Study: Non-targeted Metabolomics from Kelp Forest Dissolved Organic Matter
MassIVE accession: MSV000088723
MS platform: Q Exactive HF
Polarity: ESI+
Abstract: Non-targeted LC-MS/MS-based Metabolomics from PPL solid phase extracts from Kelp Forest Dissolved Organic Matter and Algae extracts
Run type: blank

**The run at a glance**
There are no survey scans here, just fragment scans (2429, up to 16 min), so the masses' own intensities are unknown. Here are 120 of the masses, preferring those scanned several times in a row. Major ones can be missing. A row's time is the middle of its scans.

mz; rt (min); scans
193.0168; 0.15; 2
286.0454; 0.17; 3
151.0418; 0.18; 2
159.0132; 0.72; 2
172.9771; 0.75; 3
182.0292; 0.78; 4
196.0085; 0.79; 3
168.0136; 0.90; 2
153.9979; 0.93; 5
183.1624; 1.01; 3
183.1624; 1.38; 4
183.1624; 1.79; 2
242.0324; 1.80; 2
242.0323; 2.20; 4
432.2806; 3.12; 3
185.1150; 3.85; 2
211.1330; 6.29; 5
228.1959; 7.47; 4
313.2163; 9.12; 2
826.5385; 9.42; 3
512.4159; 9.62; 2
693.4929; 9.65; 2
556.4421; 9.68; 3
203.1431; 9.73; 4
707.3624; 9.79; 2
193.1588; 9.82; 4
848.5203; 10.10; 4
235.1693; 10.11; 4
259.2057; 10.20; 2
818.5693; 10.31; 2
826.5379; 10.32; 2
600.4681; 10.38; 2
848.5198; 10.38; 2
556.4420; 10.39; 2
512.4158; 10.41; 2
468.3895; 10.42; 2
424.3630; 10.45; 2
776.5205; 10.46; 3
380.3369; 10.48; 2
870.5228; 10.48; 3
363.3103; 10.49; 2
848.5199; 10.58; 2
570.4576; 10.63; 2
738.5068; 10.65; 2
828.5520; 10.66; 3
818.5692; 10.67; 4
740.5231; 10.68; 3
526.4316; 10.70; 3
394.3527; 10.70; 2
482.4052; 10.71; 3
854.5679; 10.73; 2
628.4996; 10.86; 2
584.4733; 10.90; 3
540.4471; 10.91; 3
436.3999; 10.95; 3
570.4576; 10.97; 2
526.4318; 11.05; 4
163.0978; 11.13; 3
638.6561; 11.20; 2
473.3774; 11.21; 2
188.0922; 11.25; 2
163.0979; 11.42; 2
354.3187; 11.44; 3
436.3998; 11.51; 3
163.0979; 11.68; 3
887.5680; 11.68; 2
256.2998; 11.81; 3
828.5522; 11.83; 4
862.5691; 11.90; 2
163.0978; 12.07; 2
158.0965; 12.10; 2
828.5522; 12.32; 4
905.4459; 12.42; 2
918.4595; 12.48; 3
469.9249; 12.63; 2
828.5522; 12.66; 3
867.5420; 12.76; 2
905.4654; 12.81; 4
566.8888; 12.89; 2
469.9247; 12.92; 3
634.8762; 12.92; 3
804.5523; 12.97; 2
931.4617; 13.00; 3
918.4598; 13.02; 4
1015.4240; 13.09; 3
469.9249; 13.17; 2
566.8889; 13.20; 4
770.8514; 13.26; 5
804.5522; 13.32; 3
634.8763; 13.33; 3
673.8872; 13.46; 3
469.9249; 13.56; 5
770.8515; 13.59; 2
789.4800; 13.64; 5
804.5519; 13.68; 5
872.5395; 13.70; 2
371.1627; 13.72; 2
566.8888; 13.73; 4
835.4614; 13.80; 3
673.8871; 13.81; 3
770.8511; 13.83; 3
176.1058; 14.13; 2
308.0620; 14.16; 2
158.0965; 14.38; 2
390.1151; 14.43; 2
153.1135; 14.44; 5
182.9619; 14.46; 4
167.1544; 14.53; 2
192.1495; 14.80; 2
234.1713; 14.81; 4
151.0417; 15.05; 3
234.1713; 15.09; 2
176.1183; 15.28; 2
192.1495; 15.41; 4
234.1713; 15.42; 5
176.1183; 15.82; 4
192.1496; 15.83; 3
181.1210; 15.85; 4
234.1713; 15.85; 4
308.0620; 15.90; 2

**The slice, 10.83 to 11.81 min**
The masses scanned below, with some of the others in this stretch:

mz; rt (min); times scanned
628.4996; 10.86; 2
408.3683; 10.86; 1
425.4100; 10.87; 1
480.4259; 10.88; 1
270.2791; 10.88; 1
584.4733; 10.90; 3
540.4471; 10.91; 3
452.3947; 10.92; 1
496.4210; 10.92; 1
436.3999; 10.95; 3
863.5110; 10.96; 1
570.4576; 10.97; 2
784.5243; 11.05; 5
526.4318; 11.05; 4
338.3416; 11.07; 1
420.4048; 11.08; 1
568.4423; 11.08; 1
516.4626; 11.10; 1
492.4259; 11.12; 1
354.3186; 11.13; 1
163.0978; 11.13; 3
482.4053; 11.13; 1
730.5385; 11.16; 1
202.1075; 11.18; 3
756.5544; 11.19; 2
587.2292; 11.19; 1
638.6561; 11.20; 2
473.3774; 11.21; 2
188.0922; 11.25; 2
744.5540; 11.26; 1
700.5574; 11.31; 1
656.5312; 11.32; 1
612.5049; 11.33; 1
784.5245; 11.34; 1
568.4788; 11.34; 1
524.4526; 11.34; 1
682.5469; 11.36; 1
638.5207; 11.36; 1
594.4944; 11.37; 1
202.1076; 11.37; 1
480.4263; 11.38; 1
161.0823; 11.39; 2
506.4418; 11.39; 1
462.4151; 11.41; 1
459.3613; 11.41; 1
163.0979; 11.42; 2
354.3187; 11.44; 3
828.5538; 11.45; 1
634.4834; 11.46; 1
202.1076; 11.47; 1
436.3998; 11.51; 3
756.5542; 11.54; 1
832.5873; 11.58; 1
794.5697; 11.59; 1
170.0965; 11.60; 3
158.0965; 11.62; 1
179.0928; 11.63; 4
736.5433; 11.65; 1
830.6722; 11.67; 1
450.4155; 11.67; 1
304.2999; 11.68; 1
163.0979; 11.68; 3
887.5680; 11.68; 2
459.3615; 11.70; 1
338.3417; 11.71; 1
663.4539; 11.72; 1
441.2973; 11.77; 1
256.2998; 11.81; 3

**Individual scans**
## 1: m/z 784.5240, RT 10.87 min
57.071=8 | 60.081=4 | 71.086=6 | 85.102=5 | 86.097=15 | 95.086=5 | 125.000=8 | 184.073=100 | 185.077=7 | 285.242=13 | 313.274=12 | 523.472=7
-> Not annotated.

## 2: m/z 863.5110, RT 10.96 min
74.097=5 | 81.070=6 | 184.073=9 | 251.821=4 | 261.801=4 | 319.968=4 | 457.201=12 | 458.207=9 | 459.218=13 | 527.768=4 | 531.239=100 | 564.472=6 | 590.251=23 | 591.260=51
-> Not annotated.

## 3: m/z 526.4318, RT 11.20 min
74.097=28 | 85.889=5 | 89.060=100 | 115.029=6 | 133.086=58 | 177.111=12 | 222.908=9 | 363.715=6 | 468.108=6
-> Composition C27H60NO8+; not identified further. (p = 0.99) Likely class: Organooxygen compounds.

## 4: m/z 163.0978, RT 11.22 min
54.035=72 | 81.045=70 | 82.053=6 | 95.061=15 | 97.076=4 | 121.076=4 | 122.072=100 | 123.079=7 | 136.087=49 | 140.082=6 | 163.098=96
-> Composition C8H11N4+; not identified further. (p = 1.00).
Annotated peaks:
  163.098 = C8H11N4+ (precursor)
  136.087 = C7H10N3+
  122.072 = C6H8N3+
  121.076 = C7H9N2+
  97.076 = C5H9N2+
  95.061 = C5H7N2+
  81.045 = C4H5N2+
  54.035 = C3H4N+

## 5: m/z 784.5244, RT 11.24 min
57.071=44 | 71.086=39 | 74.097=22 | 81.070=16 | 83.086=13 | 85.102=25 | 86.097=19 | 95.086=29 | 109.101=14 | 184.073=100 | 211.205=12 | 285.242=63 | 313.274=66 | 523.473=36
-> Precursor ion composition C39H78NO12S+; no structure assigned.
Annotated peaks:
  523.473 = C33H63O4+
  109.101 = C8H13+
  95.086 = C7H11+
  86.097 = C5H12N+
  85.102 = C6H13+
  83.086 = C6H11+
  81.070 = C6H9+
  74.097 = C4H12N+
  71.086 = C5H11+
  57.071 = C4H9+

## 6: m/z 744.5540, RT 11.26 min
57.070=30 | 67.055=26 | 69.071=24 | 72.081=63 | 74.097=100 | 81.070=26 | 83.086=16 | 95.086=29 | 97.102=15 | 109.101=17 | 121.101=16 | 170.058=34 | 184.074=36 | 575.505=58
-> Ion C41H79NO8P+, likely [M+H]+ of C41H78NO8P; structure open. (p = 0.94). Likely class: Glycerophospholipids.
Annotated peaks:
  575.505 = C37H67O4+
  184.074 = C5H15NO4P+
  170.058 = C4H13NO4P+
  121.101 = C9H13+
  109.101 = C8H13+
  97.102 = C7H13+
  95.086 = C7H11+
  83.086 = C6H11+
  81.070 = C6H9+
  74.097 = C4H12N+
  72.081 = C4H10N+
  69.071 = C5H9+
  67.055 = C5H7+
  57.070 = C4H9+
Candidates for C41H78NO8P [M+H]+, with the chance of each:
  0.13 CCCCCC=CCC=CCCCCCCCC(=O)OCC(COP(=O)(O)OCCN(C)C)OC(=O)CCCCCCCCCCCCCCC
  0.11 CCCCCC=CCC=CCCCCCCCCCC(=O)OCC(COP(=O)(O)OCCN(C)C)OC(=O)CCCCCCCCCCCCC
  0.09 CCCCCC=CCC=CCCCCCCCCCC(=O)OC(COC(=O)CCCCCCCCCCCCC)COP(=O)(O)OCCN(C)C
  0.05 CCCCCC=CCC=CCCCCCCCC(=O)OC(COC(=O)CCCCCCCCCCCCCCC)COP(=O)(O)OCCN(C)C
  0.62 something else

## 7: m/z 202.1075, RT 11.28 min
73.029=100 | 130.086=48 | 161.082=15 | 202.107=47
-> Composition C9H16NO4+; not identified further. (p = 0.99). Likely class: Carboxylic acids and derivatives.
Annotated peaks:
  202.107 = C9H16NO4+ (precursor)
  161.082 = C7H13O4+
  130.086 = C6H12NO2+
  73.029 = C3H5O2+

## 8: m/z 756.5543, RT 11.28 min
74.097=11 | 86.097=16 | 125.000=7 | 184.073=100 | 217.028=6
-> Lipid: PC 34:3 (C42H78NO8P, [M+H]+).
Annotated peaks:
  184.073 = C5H15NO4P+
  125.000 = C2H6O4P+
  86.097 = C5H12N+
  74.097 = C4H12N+

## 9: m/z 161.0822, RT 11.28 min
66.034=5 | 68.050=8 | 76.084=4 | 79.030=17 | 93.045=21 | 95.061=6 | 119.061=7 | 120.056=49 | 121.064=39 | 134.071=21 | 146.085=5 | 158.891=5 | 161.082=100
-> Composition C8H9N4+; not identified further. (p = 1.00).
Annotated peaks:
  161.082 = C8H9N4+ (precursor)
  134.071 = C7H8N3+
  121.064 = C6H7N3+•
  120.056 = C6H6N3+
  119.061 = C7H7N2+
  95.061 = C5H7N2+
  93.045 = C5H5N2+
  79.030 = C4H3N2+
  68.050 = C4H6N+
  66.034 = C4H4N+

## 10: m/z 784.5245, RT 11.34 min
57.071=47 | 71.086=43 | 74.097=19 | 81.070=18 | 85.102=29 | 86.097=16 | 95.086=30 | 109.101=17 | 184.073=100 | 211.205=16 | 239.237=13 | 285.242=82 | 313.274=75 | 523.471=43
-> The ion is best explained as C39H78NO12S+.
Annotated peaks:
  211.205 = C14H27O+
  109.101 = C8H13+
  95.086 = C7H11+
  86.097 = C5H12N+
  85.102 = C6H13+
  81.070 = C6H9+
  74.097 = C4H12N+
  71.086 = C5H11+
  57.071 = C4H9+

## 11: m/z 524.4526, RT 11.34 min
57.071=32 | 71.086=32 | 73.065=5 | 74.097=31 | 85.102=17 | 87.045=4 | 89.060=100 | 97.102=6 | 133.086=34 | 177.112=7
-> Composition C28H62NO7+; not identified further. (p = 0.99). Likely class: Organooxygen compounds.
Annotated peaks:
  97.102 = C7H13+
  87.045 = C4H7O2+
  85.102 = C6H13+
  73.065 = C4H9O+
  71.086 = C5H11+
  57.071 = C4H9+

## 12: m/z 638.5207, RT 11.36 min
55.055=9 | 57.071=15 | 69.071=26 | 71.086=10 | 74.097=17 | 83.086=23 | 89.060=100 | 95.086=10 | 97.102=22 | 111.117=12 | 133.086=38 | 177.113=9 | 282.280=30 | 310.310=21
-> Composition C34H72NO9+; not identified further. (p = 0.94).
Annotated peaks:
  282.280 = C18H36NO+
  111.117 = C8H15+
  97.102 = C7H13+
  95.086 = C7H11+
  83.086 = C6H11+
  71.086 = C5H11+
  69.071 = C5H9+
  57.071 = C4H9+
  55.055 = C4H7+

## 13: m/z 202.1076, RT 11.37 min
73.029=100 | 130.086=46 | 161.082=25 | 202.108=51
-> Composition C9H16NO4+; not identified further. (p = 0.99). Likely class: Carboxylic acids and derivatives.
Annotated peaks:
  202.108 = C9H16NO4+ (precursor)
  161.082 = C7H13O4+
  130.086 = C6H12NO2+
  73.029 = C3H5O2+

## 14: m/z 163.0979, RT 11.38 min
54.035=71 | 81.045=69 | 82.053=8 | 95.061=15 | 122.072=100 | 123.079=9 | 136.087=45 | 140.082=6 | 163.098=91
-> Composition C8H11N4+; not identified further. (p = 1.00).
Annotated peaks:
  163.098 = C8H11N4+ (precursor)
  136.087 = C7H10N3+
  122.072 = C6H8N3+
  95.061 = C5H7N2+
  81.045 = C4H5N2+
  54.035 = C3H4N+

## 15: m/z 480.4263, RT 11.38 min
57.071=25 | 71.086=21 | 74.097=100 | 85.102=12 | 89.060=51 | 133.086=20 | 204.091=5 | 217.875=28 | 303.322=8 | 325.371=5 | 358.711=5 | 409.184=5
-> Composition C26H58NO6+; not identified further. (p = 0.98). Likely class: Organooxygen compounds.
Annotated peaks:
  85.102 = C6H13+
  71.086 = C5H11+
  57.071 = C4H9+

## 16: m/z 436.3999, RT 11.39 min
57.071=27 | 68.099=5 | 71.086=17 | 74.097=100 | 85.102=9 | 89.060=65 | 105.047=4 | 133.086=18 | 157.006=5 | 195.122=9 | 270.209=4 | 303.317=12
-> Composition C24H54NO5+; not identified further. (p = 0.99). Likely class: Organooxygen compounds.
Annotated peaks:
  195.122 = C8H19O5+
  85.102 = C6H13+
  71.086 = C5H11+
  57.071 = C4H9+

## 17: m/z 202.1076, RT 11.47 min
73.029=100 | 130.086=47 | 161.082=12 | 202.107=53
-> Composition C9H16NO4+; not identified further. (p = 0.99). Likely class: Carboxylic acids and derivatives.
Annotated peaks:
  202.107 = C9H16NO4+ (precursor)
  161.082 = C7H13O4+
  130.086 = C6H12NO2+
  73.029 = C3H5O2+

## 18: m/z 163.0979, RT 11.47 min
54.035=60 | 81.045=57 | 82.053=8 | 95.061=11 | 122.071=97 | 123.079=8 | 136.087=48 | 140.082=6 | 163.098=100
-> Composition C8H11N4+; not identified further. (p = 1.00).
Annotated peaks:
  163.098 = C8H11N4+ (precursor)
  136.087 = C7H10N3+
  122.071 = C6H8N3+
  95.061 = C5H7N2+
  81.045 = C4H5N2+
  54.035 = C3H4N+

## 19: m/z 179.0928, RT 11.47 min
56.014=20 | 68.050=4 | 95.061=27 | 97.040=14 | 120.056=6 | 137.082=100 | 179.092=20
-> Tentative composition C8H11N4O+. (p = 0.80).
Annotated peaks:
  179.092 = C8H11N4O+ (precursor)
  137.082 = C6H9N4+
  120.056 = C6H6N3+
  97.040 = C4H5N2O+
  95.061 = C5H7N2+
  68.050 = C4H6N+
  56.014 = C2H2NO+

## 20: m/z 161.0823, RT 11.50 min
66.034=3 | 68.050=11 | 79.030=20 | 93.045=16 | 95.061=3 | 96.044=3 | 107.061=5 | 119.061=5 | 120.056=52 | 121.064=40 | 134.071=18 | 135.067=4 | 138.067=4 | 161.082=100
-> Composition C8H9N4+; not identified further. (p = 1.00).
Annotated peaks:
  161.082 = C8H9N4+ (precursor)
  135.067 = C6H7N4+
  134.071 = C7H8N3+
  121.064 = C6H7N3+•
  120.056 = C6H6N3+
  119.061 = C7H7N2+
  107.061 = C6H7N2+
  95.061 = C5H7N2+
  93.045 = C5H5N2+
  79.030 = C4H3N2+
  68.050 = C4H6N+
  66.034 = C4H4N+

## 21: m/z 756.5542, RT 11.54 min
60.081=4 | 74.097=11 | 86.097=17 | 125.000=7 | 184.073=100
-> phosphatidylcholine; PC 34:3; C42H78NO8P; [M+H]+.
Annotated peaks:
  184.073 = C5H15NO4P+
  125.000 = C2H6O4P+
  86.097 = C5H12N+
  74.097 = C4H12N+
  60.081 = C3H10N+

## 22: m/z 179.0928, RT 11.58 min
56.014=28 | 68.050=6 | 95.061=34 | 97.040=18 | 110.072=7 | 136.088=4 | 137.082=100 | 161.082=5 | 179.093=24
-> Composition C8H11N4O+; not identified further. (p = 1.00).
Annotated peaks:
  179.093 = C8H11N4O+ (precursor)
  161.082 = C8H9N4+
  137.082 = C6H9N4+
  136.088 = C7H10N3+
  110.072 = C5H8N3+
  97.040 = C4H5N2O+
  95.061 = C5H7N2+
  68.050 = C4H6N+
  56.014 = C2H2NO+

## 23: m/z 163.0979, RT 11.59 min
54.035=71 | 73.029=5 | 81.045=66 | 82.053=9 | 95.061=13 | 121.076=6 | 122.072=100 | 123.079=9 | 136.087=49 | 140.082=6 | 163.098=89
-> Composition C8H11N4+; not identified further. (p = 1.00).
Annotated peaks:
  163.098 = C8H11N4+ (precursor)
  136.087 = C7H10N3+
  122.072 = C6H8N3+
  121.076 = C7H9N2+
  95.061 = C5H7N2+
  81.045 = C4H5N2+
  54.035 = C3H4N+

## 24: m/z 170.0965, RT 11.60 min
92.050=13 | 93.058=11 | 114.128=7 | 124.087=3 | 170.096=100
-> Composition C12H12N+; not identified further. (p = 1.00). Likely class: Benzene and substituted derivatives.
Annotated peaks:
  170.096 = C12H12N+ (precursor)
  93.058 = C6H7N+•
  92.050 = C6H6N+

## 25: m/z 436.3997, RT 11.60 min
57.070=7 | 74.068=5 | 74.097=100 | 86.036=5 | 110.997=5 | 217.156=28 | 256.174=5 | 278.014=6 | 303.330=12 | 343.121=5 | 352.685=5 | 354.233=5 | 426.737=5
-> Composition C24H54NO5+; not identified further. This ion alone may not settle the call. (p = 0.92).
Annotated peaks:
  74.097 = C4H12N+
  57.070 = C4H9+

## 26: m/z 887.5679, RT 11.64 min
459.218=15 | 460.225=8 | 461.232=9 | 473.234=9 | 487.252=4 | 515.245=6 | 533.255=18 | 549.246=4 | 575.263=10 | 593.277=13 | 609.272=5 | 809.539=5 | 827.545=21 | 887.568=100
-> Tentative composition C55H75N4O6+. (p = 0.58). Likely class: Tetrapyrroles and derivatives.
Annotated peaks:
  887.568 = C55H75N4O6+ (precursor)
  809.539 = C53H69N4O3+
  609.272 = C35H37N4O6+
  593.277 = C35H37N4O5+
  533.255 = C33H33N4O3+
  473.234 = C30H33O5+
  461.232 = C27H31N3O4+•
  460.225 = C27H30N3O4+
  459.218 = C29H31O5+

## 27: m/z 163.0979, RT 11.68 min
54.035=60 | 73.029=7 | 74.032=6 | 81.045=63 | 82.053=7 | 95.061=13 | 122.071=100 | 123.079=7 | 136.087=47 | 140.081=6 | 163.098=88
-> Composition C8H11N4+; not identified further. (p = 1.00).
Annotated peaks:
  163.098 = C8H11N4+ (precursor)
  136.087 = C7H10N3+
  122.071 = C6H8N3+
  95.061 = C5H7N2+
  81.045 = C4H5N2+
  54.035 = C3H4N+

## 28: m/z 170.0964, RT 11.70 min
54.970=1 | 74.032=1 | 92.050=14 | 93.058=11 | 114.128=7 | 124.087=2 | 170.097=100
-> Composition C12H12N+; not identified further. (p = 1.00). Likely class: Benzene and substituted derivatives.
Annotated peaks:
  170.097 = C12H12N+ (precursor)
  93.058 = C6H7N+•
  92.050 = C6H6N+

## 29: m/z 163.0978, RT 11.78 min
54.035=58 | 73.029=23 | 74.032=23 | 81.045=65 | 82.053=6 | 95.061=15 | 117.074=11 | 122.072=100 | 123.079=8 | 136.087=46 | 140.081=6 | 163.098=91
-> Composition C8H11N4+; not identified further. (p = 1.00).
Annotated peaks:
  163.098 = C8H11N4+ (precursor)
  136.087 = C7H10N3+
  122.072 = C6H8N3+
  95.061 = C5H7N2+
  81.045 = C4H5N2+
  54.035 = C3H4N+

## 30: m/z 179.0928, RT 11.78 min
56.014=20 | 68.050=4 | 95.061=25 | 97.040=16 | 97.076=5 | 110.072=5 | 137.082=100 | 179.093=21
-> Tentative composition C8H11N4O+. (p = 0.80).
Annotated peaks:
  179.093 = C8H11N4O+ (precursor)
  137.082 = C6H9N4+
  110.072 = C5H8N3+
  97.076 = C5H9N2+
  97.040 = C4H5N2O+
  95.061 = C5H7N2+
  68.050 = C4H6N+
  56.014 = C2H2NO+

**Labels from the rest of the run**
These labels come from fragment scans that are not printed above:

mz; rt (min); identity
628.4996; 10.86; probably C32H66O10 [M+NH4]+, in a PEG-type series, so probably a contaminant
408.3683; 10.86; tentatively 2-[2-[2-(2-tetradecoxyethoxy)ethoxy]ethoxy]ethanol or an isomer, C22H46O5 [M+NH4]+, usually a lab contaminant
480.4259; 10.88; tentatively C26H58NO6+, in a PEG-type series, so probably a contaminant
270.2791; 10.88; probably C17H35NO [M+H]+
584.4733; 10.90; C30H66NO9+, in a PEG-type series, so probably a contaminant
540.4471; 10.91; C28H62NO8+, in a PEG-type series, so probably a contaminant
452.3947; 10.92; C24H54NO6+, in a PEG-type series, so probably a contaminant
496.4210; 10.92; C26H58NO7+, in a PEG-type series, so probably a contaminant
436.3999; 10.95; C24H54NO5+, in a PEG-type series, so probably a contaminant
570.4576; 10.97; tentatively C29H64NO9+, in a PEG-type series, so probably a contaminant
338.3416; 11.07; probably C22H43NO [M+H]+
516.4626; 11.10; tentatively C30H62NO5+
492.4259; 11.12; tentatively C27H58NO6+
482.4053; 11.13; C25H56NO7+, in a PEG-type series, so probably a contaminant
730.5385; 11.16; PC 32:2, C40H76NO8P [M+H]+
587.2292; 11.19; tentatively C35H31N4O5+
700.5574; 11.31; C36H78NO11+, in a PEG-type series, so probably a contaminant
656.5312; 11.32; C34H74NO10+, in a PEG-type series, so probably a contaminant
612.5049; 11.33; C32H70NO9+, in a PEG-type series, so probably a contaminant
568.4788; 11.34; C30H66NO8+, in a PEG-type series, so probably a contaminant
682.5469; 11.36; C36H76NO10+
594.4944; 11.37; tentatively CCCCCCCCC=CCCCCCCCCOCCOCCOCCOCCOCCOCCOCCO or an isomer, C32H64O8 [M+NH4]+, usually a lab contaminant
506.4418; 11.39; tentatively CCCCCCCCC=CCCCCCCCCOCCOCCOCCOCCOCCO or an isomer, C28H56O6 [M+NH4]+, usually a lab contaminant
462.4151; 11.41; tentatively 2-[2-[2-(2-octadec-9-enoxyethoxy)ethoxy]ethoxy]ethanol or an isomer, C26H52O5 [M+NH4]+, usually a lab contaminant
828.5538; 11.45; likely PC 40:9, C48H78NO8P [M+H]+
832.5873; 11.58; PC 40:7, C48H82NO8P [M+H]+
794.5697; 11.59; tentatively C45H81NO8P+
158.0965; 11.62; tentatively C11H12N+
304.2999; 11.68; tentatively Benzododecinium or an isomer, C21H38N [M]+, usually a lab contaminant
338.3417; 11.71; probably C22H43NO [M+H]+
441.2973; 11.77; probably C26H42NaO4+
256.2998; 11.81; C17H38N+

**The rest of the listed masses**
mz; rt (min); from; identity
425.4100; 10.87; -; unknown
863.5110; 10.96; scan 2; unknown
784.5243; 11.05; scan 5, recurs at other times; C39H78NO12S+ (perhaps background, or a peak's tail)
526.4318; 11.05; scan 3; C27H60NO8+, in a PEG-type series, so probably a contaminant
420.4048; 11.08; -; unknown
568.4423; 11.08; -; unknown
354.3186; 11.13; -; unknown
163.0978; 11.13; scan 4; C8H11N4+
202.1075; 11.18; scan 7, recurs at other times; C9H16NO4+ (perhaps background, or a peak's tail)
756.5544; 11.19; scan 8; PC 34:3, C42H78NO8P [M+H]+
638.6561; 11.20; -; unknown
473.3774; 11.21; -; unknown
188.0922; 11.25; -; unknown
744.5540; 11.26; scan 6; probably C41H78NO8P [M+H]+
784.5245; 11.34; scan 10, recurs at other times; C39H78NO12S+ (perhaps background, or a peak's tail)
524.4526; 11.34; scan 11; C28H62NO7+, in a PEG-type series, so probably a contaminant
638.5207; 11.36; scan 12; C34H72NO9+
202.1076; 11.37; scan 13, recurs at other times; C9H16NO4+ (perhaps background, or a peak's tail)
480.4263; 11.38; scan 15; C26H58NO6+, in a PEG-type series, so probably a contaminant
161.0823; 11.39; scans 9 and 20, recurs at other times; C8H9N4+ (perhaps background, or a peak's tail)
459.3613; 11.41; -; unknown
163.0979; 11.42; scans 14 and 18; C8H11N4+
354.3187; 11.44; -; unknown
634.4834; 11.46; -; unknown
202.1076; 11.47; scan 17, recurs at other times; C9H16NO4+ (perhaps background, or a peak's tail)
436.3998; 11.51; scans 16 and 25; C24H54NO5+, in a PEG-type series, so probably a contaminant
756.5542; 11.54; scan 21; PC 34:3, C42H78NO8P [M+H]+
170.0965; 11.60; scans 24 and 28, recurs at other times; C12H12N+ (perhaps background, or a peak's tail)
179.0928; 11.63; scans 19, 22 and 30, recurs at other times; tentatively C8H11N4O+ (perhaps background, or a peak's tail)
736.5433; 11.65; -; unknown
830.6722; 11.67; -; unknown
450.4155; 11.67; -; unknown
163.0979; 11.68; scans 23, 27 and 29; C8H11N4+
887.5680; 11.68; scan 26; tentatively C55H75N4O6+
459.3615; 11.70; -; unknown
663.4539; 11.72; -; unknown